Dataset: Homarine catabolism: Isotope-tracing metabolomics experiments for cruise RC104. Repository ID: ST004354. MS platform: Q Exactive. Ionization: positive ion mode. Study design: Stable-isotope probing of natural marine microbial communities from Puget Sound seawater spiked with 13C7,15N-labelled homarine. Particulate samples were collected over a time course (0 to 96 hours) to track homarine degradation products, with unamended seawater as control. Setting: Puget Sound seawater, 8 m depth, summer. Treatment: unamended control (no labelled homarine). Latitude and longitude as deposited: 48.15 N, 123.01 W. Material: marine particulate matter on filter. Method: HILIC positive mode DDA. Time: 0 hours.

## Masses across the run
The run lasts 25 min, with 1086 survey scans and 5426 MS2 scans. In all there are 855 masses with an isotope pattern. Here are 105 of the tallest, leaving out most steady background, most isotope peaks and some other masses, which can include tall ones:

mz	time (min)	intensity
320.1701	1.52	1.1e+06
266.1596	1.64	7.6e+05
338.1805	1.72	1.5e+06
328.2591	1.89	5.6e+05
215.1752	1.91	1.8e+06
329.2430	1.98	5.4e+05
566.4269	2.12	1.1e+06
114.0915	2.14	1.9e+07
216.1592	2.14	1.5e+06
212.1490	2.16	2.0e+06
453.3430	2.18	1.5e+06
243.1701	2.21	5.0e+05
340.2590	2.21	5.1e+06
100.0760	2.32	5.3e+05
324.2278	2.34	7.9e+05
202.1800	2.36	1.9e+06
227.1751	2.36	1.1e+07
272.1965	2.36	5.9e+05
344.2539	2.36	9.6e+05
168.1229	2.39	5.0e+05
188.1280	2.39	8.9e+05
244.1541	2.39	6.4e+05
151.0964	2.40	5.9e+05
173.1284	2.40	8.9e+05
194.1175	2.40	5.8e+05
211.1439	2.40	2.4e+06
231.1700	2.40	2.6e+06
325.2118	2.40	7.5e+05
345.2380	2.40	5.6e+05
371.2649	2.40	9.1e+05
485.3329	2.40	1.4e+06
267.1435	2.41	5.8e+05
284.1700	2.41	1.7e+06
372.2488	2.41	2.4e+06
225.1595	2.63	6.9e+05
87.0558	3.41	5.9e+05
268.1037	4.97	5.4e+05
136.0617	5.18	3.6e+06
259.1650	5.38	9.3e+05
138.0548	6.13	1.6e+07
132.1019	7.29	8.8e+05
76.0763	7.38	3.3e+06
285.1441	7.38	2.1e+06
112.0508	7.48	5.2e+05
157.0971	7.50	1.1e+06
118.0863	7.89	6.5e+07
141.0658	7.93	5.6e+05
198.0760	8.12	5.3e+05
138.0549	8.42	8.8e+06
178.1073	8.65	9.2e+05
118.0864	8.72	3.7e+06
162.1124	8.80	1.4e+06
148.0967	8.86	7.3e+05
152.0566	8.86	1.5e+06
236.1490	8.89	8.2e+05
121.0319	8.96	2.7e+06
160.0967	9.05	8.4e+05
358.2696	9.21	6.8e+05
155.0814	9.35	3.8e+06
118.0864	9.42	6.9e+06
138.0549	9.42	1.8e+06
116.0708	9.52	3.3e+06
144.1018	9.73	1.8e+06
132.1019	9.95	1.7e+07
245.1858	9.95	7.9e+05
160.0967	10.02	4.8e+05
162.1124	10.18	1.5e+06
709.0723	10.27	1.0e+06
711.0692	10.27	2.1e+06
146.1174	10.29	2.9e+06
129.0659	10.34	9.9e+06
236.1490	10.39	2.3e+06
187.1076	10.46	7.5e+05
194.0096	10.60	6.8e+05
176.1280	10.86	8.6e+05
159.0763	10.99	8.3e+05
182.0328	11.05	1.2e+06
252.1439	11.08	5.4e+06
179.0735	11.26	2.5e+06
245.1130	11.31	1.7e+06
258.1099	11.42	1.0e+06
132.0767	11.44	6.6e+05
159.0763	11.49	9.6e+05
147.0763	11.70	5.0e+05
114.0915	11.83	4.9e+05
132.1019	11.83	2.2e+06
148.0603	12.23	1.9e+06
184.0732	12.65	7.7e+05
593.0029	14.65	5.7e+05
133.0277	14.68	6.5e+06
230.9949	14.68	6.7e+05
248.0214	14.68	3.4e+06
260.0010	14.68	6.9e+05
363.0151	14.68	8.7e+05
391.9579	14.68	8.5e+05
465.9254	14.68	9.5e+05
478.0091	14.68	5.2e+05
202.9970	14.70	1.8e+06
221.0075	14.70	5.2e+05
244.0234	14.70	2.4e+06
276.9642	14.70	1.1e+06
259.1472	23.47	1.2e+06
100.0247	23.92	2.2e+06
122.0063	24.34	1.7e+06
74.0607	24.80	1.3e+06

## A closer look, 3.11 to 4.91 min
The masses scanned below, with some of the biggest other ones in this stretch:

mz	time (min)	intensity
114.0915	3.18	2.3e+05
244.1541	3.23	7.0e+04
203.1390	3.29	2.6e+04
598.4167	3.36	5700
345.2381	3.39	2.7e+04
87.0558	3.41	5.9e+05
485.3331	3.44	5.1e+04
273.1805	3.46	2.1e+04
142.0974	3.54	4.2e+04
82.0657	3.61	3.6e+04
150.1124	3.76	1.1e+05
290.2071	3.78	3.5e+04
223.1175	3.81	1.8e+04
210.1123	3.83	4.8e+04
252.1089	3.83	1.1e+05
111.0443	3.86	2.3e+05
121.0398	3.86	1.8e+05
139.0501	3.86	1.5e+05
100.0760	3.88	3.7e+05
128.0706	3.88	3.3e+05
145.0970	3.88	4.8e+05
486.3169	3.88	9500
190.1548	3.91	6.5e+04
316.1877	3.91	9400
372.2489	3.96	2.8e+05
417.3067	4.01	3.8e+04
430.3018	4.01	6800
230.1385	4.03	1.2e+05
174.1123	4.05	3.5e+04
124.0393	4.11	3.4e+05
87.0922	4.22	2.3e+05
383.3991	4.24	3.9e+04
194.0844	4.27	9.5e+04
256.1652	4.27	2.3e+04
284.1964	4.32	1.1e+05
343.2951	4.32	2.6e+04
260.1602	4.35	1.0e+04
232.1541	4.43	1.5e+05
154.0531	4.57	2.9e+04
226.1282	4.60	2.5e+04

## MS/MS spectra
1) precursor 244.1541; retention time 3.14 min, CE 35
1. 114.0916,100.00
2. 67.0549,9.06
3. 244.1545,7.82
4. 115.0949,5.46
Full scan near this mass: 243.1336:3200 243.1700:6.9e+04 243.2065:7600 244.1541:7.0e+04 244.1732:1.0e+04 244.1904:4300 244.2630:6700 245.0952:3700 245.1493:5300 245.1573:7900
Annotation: Composition C12H22NO4+; not identified further. Estimated probability 1.00.
Peaks:
m/z 67.0549 C5H7+
m/z 114.0916 C6H12NO+
m/z 244.1545 C12H22NO4+ precursor

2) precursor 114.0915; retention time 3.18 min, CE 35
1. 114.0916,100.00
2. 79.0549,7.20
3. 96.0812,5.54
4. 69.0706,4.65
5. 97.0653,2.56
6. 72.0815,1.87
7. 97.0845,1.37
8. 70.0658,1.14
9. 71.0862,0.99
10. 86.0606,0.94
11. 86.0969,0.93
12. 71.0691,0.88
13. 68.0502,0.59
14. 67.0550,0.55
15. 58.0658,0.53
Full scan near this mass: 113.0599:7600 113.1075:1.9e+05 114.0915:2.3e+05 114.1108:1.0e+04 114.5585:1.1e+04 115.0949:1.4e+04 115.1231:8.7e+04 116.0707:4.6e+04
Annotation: Composition C6H12NO+; not identified further. Estimated probability 1.00.
Peaks:
m/z 58.0658 C3H8N+ (C3H4O lost)
m/z 67.0550 C5H7+ (CH5NO lost)
m/z 68.0502 C4H6N+ (C2H6O lost)
m/z 69.0706 C5H9+ (CH3NO lost)
m/z 70.0658 C4H8N+ (C2H4O lost)
m/z 71.0862 C5H11+ (HNCO lost)
m/z 72.0815 C4H10N+ (C2H2O lost)
m/z 79.0549 C6H7+ (H2O + NH3 lost)
m/z 86.0606 C4H8NO+ (C2H4 lost)
m/z 86.0969 C5H12N+ (CO lost)
m/z 96.0812 C6H10N+ (H2O lost)
m/z 97.0653 C6H9O+ (NH3 lost)
m/z 114.0916 C6H12NO+ precursor

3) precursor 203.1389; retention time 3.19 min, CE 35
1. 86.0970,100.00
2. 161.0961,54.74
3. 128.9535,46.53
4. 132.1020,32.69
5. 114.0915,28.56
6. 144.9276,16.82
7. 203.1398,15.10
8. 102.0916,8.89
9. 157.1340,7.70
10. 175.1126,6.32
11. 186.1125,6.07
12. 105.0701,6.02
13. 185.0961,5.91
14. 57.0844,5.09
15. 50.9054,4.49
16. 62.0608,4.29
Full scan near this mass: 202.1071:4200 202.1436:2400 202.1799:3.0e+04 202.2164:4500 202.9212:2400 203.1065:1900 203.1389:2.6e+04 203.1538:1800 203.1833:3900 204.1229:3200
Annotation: Ion C9H19N2O3+, likely [M+H]+ of C9H18N2O3; structure open. Estimated probability 0.96. Likely class: Carboxylic acids and derivatives.
Peaks:
m/z 62.0608 C2H8NO+
m/z 86.0970 C5H12N+
m/z 102.0916 C5H12NO+
m/z 105.0701 C8H9+
m/z 114.0915 C6H12NO+ (C3H7NO2 lost)
m/z 132.1020 C6H14NO2+ (C3H5NO lost)
m/z 157.1340 C8H17N2O+ (CH2O2 lost)
m/z 186.1125 C9H16NO3+ (NH3 lost)
m/z 203.1398 C9H19N2O3+ precursor
Chance of each structure for C9H18N2O3 [M+H]+:
Ala-Ile, CCC(C)C(NC(=O)C(C)N)C(=O)O (0.11)
Ala-Leu, CC(C)CC(NC(=O)C(C)N)C(=O)O (0.06)
not listed (0.83)

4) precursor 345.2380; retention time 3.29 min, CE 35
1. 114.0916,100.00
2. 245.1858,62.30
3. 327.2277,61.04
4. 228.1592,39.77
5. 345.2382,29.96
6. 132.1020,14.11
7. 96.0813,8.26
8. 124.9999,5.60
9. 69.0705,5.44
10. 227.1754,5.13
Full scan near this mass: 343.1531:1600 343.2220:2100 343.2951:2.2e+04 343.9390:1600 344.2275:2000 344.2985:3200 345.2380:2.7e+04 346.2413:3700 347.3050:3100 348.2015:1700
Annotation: Ion C17H33N2O5+, likely [M+H]+ of C17H32N2O5; structure open. Estimated probability 0.98. Likely class: Fatty Acyls.
Peaks:
m/z 69.0705 C5H9+
m/z 96.0813 C6H10N+
m/z 114.0916 C6H12NO+
m/z 132.1020 C6H14NO2+
m/z 227.1754 C12H23N2O2+
m/z 228.1592 C12H22NO3+
m/z 245.1858 C12H25N2O3+
m/z 327.2277 C17H31N2O4+ (H2O lost)
m/z 345.2382 C17H33N2O5+ precursor

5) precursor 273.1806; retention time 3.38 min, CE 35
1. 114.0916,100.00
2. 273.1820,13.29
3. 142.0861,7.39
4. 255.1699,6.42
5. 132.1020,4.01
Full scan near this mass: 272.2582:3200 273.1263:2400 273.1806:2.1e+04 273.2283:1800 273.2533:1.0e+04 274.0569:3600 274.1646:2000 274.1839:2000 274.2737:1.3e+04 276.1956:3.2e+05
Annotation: Ion formula probably C13H25N2O4+. Estimated probability 0.71.
Peaks:
m/z 114.0916 C6H12NO+
m/z 132.1020 C6H14NO2+
m/z 142.0861 C7H12NO2+
m/z 273.1820 C13H25N2O4+ precursor
Chance of each structure for C13H24N2O4 [M+H]+:
6-(6-formamidohexanoylamino)hexanoic acid, O=CNCCCCCC(=O)NCCCCCC(=O)O (in silico) (0.10)
not listed (0.90)

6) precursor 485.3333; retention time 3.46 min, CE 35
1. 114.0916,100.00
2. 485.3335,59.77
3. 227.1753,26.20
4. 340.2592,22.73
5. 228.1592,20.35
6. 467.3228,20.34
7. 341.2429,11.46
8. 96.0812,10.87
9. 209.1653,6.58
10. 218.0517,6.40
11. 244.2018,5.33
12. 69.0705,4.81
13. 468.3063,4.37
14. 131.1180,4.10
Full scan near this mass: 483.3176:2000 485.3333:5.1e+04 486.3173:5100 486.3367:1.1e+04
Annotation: Ion C24H45N4O6+, likely [M+H]+ of C24H44N4O6; structure open. Estimated probability 0.91. Likely class: Carboxylic acids and derivatives.
Peaks:
m/z 69.0705 C5H9+
m/z 96.0812 C6H10N+
m/z 114.0916 C6H12NO+
m/z 131.1180 C6H15N2O+
m/z 209.1653 C12H21N2O+
m/z 227.1753 C12H23N2O2+
m/z 228.1592 C12H22NO3+
m/z 244.2018 C12H26N3O2+
m/z 467.3228 C24H43N4O5+ (H2O lost)
m/z 485.3335 C24H45N4O6+ precursor

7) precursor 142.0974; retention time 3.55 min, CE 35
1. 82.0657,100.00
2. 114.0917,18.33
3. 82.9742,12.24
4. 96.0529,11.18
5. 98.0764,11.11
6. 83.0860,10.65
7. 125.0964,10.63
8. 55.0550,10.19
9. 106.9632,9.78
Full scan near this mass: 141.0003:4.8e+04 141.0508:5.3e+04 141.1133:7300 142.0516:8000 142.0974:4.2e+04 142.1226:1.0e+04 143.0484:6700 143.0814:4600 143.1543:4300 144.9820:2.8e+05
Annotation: Composition C6H12N3O+; not identified further. Estimated probability 0.99.
Peaks:
m/z 55.0550 C4H7+ (C2H5N3O lost)
m/z 82.0657 C5H8N+ (CH4N2O lost)

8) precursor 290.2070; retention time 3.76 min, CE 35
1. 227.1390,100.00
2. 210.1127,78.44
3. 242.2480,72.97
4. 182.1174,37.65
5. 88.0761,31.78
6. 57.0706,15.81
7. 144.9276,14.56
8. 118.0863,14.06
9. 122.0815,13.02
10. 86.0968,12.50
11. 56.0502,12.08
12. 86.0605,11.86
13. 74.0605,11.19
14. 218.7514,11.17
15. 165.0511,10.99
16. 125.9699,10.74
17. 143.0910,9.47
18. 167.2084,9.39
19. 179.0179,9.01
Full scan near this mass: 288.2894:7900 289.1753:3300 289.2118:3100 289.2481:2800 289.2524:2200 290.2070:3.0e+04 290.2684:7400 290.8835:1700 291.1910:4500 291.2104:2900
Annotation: Ion formula probably C13H28N3O4+. This spectrum alone may not be enough to confirm it. Estimated probability 0.75.
Peaks:
m/z 56.0502 C3H6N+
m/z 57.0706 C4H9+
m/z 74.0605 C3H8NO+
m/z 86.0605 C4H8NO+
m/z 86.0968 C5H12N+
m/z 88.0761 C4H10NO+
m/z 118.0863 C5H12NO2+
m/z 122.0815 C4H12NO3+
m/z 182.1174 C10H16NO2+
m/z 227.1390 C11H19N2O3+

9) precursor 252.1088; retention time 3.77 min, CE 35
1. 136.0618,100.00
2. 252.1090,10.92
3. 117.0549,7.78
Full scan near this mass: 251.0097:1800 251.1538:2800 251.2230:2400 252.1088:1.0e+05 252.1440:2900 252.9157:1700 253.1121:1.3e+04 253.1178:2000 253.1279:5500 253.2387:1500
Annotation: Putatively Deoxyadenosine (C10H13N5O3, [M+H]+): Nc1ncnc2c1ncn2C1CC(O)C(CO)O1. Compound class: Nucleosides, nucleotides, and analogues / Purine nucleosides.
Peaks:
m/z 117.0549 C5H9O3+ (*C1CC(O)C(CO)O1)
m/z 136.0618 C5H6N5+ protonated adenine
m/z 252.1090 C10H14N5O3+ precursor

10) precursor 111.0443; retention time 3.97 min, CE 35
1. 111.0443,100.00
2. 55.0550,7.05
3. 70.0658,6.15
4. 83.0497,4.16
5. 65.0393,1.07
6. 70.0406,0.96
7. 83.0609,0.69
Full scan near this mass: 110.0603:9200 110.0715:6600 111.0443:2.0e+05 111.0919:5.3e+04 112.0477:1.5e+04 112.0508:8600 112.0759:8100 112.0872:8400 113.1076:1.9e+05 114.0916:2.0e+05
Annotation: Neutral losses: CO to 83.0497, CH2O2 to 65.0393. Fragments with one fitting formula: 83.0497 C5H7O+, 70.0406 C2H4N3+, 65.0393 C5H5+. No confident formula. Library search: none.

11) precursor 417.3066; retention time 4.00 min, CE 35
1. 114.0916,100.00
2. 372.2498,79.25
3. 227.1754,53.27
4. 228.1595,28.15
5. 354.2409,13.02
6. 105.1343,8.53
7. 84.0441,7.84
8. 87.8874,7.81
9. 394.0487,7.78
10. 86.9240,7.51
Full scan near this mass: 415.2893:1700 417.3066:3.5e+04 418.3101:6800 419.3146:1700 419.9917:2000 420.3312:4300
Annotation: Ion formula probably C20H41N4O5+. Estimated probability 0.61.
Peaks:
m/z 84.0441 C4H6NO+
m/z 114.0916 C6H12NO+
m/z 227.1754 C12H23N2O2+
m/z 228.1595 C12H22NO3+
m/z 372.2498 C18H34N3O5+ (C2H7N lost)

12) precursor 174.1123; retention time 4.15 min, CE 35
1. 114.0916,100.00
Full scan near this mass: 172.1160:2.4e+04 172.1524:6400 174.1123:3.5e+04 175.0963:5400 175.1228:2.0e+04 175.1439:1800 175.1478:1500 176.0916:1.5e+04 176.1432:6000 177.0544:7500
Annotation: Ion C8H16NO3+, likely [M+H]+ of C8H15NO3; structure open. Estimated probability 0.83.
Peaks:
m/z 114.0916 C6H12NO+ (C2H4O2 lost)
Chance of each structure for C8H15NO3 [M+H]+:
6-Acetamidohexanoic acid, CC(=O)NCCCCCC(=O)O (0.41)
not listed (0.59)

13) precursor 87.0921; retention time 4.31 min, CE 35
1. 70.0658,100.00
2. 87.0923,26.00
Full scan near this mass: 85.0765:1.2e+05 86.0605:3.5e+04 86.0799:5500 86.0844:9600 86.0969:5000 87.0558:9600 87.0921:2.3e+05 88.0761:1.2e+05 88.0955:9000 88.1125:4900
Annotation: Ion C4H11N2+, likely [M+H]+ of C4H10N2; structure open. Estimated probability 0.85.
Peaks:
m/z 70.0658 C4H8N+ (NH3 lost)
m/z 87.0923 C4H11N2+ precursor
Chance of each structure for C4H10N2 [M+H]+:
2-methylprop-1-ene-1,1-diamine, CC(C)=C(N)N (0.11)
1-imino-2-methylpropan-2-amine, CC(C)(N)C=N (0.04)
but-3-ene-1,1-diamine, C=CCC(N)N (0.04)
2-(methylideneamino)propan-2-amine, C=NC(C)(C)N (0.04)
pyrrolidin-3-amine, NC1CCNC1 (0.03)
not listed (0.74)

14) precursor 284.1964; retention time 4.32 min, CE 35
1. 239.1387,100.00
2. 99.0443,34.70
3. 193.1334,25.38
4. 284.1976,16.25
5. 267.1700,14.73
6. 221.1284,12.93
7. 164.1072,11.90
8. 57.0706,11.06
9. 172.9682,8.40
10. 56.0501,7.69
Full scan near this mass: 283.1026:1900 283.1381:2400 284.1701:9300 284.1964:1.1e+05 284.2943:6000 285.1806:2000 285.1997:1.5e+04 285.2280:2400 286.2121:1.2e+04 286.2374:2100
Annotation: Ion formula probably C14H26N3O3+. A better scan would help confirm this. Estimated probability 0.84.
Peaks:
m/z 56.0501 C3H6N+
m/z 57.0706 C4H9+
m/z 99.0443 C5H7O2+
m/z 164.1072 C10H14NO+
m/z 193.1334 C11H17N2O+ (C3H9NO2 lost)
m/z 221.1284 C12H17N2O2+
m/z 239.1387 C12H19N2O3+ (C2H7N lost)
m/z 284.1976 C14H26N3O3+ precursor

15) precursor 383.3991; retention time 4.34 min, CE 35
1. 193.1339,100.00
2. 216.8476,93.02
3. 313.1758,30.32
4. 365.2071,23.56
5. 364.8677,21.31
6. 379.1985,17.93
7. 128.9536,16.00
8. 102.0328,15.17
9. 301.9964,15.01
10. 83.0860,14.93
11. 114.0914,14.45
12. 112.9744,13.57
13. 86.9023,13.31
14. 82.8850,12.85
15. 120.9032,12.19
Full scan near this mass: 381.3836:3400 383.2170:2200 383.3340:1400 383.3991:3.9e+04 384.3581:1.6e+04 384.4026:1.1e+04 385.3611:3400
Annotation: Fragments with one fitting formula: 114.0914 C6H12NO+, 83.0860 C6H11+. No confident formula. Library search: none.

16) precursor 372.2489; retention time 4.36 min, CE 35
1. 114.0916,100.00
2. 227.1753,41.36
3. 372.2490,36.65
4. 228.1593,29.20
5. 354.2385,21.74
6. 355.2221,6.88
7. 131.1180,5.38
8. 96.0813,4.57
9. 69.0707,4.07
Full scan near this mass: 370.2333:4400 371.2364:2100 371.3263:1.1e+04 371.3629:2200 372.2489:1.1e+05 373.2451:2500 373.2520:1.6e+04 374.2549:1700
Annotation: Ion C18H34N3O5+, likely [M+H]+ of C18H33N3O5; structure open. Estimated probability 0.81.
Peaks:
m/z 69.0707 C5H9+
m/z 96.0813 C6H10N+
m/z 114.0916 C6H12NO+
m/z 131.1180 C6H15N2O+
m/z 227.1753 C12H23N2O2+
m/z 228.1593 C12H22NO3+
m/z 372.2490 C18H34N3O5+ precursor
Chance of each structure for C18H33N3O5 [M+H]+:
NC(=O)CCCCCNC(=O)CCCCCNC(=O)CCCCC(=O)O (in silico) (0.12)
CC(=O)CCC(NC(=O)CCCCCNC(=O)CCCCCN)C(=O)O (in silico) (0.03)
not listed (0.85)

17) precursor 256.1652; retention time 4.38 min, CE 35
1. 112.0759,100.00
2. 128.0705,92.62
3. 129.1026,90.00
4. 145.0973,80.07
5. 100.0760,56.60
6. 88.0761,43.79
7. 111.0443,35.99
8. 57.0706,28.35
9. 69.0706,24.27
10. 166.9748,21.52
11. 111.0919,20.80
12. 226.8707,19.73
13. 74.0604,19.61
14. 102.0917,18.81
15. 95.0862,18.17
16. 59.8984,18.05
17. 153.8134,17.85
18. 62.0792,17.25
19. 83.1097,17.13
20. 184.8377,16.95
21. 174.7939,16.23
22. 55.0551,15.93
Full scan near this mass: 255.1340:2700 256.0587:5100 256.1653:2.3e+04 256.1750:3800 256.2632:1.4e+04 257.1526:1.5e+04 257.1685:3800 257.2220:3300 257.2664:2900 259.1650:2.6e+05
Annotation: Ion formula probably C12H22N3O3+. Estimated probability 0.68. The spectrum may be mixed.
Peaks:
m/z 55.0551 C4H7+
m/z 57.0706 C4H9+
m/z 69.0706 C5H9+
m/z 74.0604 C3H8NO+
m/z 88.0761 C4H10NO+
m/z 95.0862 C7H11+
m/z 100.0760 C5H10NO+
m/z 102.0917 C5H12NO+
m/z 111.0443 C6H7O2+
m/z 111.0919 C6H11N2+
m/z 112.0759 C6H10NO+
m/z 128.0705 C6H10NO2+
m/z 129.1026 C6H13N2O+
m/z 145.0973 C6H13N2O2+

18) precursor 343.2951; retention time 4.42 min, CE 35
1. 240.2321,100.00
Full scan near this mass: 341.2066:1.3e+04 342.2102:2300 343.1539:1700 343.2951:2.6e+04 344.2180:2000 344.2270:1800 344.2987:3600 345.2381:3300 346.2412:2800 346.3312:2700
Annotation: Level 2: Lauramidopropyl betaine | C19H39N2O3 | [M]+ | CCCCCCCCCCCC(=O)NCCC[N+](C)(C)CC(=O)O The spectrum does not place double bonds or branches. Belongs to Carboxylic acids and derivatives.
Peaks:
m/z 240.2321 C15H30NO+

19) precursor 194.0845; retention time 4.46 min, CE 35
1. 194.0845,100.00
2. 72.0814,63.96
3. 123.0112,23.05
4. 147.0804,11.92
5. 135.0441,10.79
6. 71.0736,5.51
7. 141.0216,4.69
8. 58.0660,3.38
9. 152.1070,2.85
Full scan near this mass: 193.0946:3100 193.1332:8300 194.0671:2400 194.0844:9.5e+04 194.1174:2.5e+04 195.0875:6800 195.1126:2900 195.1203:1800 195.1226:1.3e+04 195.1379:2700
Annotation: Ion formula probably C7H16NO3S+. Estimated probability 0.77.
Peaks:
m/z 58.0660 C3H8N+
m/z 72.0814 C4H10N+
m/z 123.0112 C3H7O3S+ (C4H9N lost)
m/z 194.0845 C7H16NO3S+ precursor

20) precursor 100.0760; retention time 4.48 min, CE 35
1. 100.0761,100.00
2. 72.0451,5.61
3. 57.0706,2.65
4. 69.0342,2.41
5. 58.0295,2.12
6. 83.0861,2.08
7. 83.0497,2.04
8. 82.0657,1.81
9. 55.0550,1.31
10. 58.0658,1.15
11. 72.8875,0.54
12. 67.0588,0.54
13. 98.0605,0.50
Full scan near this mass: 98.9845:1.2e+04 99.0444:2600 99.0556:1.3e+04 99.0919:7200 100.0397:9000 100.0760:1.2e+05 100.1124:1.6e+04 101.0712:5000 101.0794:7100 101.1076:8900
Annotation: Ion C5H10NO+, likely [M+H]+ of C5H9NO; structure open. Estimated probability 0.87.
Peaks:
m/z 55.0550 C4H7+ (CH3NO lost)
m/z 57.0706 C4H9+ (HNCO lost)
m/z 58.0295 C2H4NO+ (C3H6 lost)
m/z 58.0658 C3H8N+ (C2H2O lost)
m/z 69.0342 C4H5O+ (CH5N lost)
m/z 72.0451 C3H6NO+ (C2H4 lost)
m/z 82.0657 C5H8N+ (H2O lost)
m/z 83.0497 C5H7O+ (NH3 lost)
m/z 100.0761 C5H10NO+ precursor
Chance of each structure for C5H9NO [M+H]+:
Butyl isocyanate, CCCCN=C=O (0.16)
4-ethylazetidin-2-one, CCC1CC(=O)N1 (0.07)
not listed (0.77)

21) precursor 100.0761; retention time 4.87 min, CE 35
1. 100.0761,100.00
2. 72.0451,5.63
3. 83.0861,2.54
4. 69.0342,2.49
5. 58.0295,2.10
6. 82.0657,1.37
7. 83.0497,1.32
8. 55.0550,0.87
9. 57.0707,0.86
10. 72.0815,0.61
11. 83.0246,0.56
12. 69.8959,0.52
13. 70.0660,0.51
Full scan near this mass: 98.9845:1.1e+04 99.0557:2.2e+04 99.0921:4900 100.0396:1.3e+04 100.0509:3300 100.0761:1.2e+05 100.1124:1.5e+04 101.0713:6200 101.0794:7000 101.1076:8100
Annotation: Ion C5H10NO+, likely [M+H]+ of C5H9NO; structure open. Estimated probability 0.87.
Peaks:
m/z 55.0550 C4H7+ (CH3NO lost)
m/z 57.0707 C4H9+ (HNCO lost)
m/z 58.0295 C2H4NO+ (C3H6 lost)
m/z 69.0342 C4H5O+ (CH5N lost)
m/z 70.0660 C4H8N+ (CH2O lost)
m/z 72.0451 C3H6NO+ (C2H4 lost)
m/z 72.0815 C4H10N+ (CO lost)
m/z 82.0657 C5H8N+ (H2O lost)
m/z 83.0497 C5H7O+ (NH3 lost)
m/z 100.0761 C5H10NO+ precursor
Chance of each structure for C5H9NO [M+H]+:
Butyl isocyanate, CCCCN=C=O (0.17)
4-ethylazetidin-2-one, CCC1CC(=O)N1 (0.07)
not listed (0.76)

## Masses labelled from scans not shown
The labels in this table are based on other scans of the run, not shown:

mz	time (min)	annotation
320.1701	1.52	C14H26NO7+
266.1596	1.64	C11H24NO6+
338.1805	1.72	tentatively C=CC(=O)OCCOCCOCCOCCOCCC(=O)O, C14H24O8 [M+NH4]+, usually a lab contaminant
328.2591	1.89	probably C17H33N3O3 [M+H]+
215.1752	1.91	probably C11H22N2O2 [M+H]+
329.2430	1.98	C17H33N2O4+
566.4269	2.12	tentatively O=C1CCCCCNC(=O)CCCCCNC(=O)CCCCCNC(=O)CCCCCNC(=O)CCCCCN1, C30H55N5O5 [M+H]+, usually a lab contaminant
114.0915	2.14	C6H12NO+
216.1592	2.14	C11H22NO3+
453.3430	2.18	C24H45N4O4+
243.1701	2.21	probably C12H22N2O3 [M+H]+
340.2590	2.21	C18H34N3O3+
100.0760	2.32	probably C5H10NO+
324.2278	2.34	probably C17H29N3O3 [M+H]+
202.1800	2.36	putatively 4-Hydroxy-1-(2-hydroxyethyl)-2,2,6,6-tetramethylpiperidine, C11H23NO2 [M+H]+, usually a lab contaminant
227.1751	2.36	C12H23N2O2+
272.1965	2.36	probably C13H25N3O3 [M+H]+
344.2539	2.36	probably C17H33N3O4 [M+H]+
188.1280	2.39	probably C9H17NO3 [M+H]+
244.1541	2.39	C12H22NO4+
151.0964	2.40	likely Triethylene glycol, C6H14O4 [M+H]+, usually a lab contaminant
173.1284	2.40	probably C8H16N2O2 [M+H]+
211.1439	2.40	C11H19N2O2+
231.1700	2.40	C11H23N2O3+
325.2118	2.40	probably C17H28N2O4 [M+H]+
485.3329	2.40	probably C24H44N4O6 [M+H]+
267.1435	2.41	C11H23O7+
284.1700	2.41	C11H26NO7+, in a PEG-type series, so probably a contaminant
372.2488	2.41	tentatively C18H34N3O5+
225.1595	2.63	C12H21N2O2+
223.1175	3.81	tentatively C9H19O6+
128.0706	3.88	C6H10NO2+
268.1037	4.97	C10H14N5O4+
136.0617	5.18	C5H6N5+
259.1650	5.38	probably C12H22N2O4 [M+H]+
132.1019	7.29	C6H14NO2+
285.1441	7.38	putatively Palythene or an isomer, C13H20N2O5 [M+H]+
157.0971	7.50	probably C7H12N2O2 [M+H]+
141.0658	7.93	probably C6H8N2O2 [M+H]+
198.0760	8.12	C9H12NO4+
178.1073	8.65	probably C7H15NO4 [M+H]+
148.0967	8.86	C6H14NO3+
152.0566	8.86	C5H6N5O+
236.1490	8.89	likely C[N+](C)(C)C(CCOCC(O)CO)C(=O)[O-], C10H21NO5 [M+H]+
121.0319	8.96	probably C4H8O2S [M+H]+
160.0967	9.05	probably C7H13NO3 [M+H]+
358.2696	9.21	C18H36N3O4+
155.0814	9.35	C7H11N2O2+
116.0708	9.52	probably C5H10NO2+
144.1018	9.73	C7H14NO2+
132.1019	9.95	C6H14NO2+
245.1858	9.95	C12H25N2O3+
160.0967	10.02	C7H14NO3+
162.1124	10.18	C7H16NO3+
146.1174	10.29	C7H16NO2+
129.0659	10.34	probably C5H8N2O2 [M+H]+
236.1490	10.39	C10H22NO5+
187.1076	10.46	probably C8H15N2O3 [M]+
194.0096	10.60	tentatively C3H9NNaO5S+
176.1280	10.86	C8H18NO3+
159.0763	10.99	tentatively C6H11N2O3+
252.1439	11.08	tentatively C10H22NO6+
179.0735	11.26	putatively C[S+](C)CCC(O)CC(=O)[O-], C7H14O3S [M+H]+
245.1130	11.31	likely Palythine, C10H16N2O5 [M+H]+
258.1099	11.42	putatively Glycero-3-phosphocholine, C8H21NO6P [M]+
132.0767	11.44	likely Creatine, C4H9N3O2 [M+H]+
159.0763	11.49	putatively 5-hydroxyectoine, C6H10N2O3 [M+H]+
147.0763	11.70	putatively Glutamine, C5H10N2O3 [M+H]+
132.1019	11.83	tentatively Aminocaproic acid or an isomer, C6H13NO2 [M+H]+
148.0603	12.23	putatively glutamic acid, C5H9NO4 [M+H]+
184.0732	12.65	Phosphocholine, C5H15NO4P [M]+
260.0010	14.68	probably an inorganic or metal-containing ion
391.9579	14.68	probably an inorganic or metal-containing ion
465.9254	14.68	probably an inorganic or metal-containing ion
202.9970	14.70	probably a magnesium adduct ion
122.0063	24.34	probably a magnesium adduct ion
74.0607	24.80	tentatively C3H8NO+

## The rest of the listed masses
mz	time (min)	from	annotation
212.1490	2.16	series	likely a PEG-type polymer or detergent, one of a series 44.026 Da apart in neutral mass
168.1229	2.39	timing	probably [M+NH4]+ of the molecule that gives 151.0964 (likely Triethylene glycol), usually a lab contaminant
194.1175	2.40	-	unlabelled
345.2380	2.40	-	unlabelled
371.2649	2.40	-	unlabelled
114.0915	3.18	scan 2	C6H12NO+
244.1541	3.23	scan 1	C12H22NO4+
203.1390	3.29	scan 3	probably C9H18N2O3 [M+H]+
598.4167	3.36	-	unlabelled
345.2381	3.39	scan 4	probably C17H32N2O5 [M+H]+
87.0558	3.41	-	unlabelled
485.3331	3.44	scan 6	probably C24H44N4O6 [M+H]+
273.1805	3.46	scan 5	tentatively C13H25N2O4+
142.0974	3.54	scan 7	C6H12N3O+
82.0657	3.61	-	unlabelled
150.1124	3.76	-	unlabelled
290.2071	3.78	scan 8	tentatively C13H28N3O4+
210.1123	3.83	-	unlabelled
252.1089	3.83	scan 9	putatively Deoxyadenosine, C10H13N5O3 [M+H]+
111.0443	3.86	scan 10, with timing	probably [M+H-NH3]+ of the molecule that gives 128.0706 (C6H9NO2)
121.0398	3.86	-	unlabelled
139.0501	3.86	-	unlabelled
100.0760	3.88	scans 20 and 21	probably C5H9NO [M+H]+
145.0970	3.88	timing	probably [M+NH4]+ of the molecule that gives 128.0706 (C6H9NO2)
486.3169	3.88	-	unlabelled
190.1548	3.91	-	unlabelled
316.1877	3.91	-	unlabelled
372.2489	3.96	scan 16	probably C18H33N3O5 [M+H]+
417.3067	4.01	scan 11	tentatively C20H41N4O5+
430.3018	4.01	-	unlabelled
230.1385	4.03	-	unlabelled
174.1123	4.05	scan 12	probably C8H15NO3 [M+H]+
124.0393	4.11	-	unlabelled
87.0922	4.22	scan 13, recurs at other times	probably C4H10N2 [M+H]+ (perhaps background, or a peak's tail)
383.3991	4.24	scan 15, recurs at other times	unlabelled (perhaps background, or a peak's tail)
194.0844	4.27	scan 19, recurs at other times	tentatively C7H16NO3S+ (perhaps background, or a peak's tail)
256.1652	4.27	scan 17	tentatively C12H22N3O3+ (the spectrum may be mixed)
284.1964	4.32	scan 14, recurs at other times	tentatively C14H26N3O3+ (perhaps background, or a peak's tail)
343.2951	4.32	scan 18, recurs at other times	putatively Lauramidopropyl betaine or an isomer, C19H39N2O3 [M]+, usually a lab contaminant (perhaps background, or a peak's tail)
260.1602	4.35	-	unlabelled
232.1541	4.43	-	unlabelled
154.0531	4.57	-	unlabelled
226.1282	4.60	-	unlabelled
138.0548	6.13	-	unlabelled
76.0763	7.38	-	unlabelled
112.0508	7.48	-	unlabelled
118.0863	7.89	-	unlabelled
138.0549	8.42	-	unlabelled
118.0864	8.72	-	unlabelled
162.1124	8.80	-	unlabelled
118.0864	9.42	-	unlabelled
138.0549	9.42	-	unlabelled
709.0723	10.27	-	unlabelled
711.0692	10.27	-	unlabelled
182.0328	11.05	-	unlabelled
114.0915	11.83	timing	probably [M+H-H2O]+ of the molecule that gives 132.1019 (tentatively Aminocaproic acid or an isomer)
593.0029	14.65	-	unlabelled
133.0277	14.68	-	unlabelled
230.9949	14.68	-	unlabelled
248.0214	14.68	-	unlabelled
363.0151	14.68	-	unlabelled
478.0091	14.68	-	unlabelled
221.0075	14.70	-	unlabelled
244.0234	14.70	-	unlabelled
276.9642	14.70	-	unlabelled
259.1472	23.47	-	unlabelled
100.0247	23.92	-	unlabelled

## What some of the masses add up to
- At 2.40 min, 2 masses probably come from one molecule, likely Triethylene glycol (C6H14O4), usually a lab contaminant: 151.0964 [M+H]+ and 168.1229 [M+NH4]+.
- At 3.88 min, 3 masses probably come from one molecule, C6H9NO2: 128.0706 [M+H]+, 145.0970 [M+NH4]+ and 111.0443 [M+H-NH3]+.
- At 11.83 min, 2 masses probably come from one molecule, tentatively Aminocaproic acid or an isomer (C6H13NO2): 132.1019 [M+H]+ and 114.0915 [M+H-H2O]+.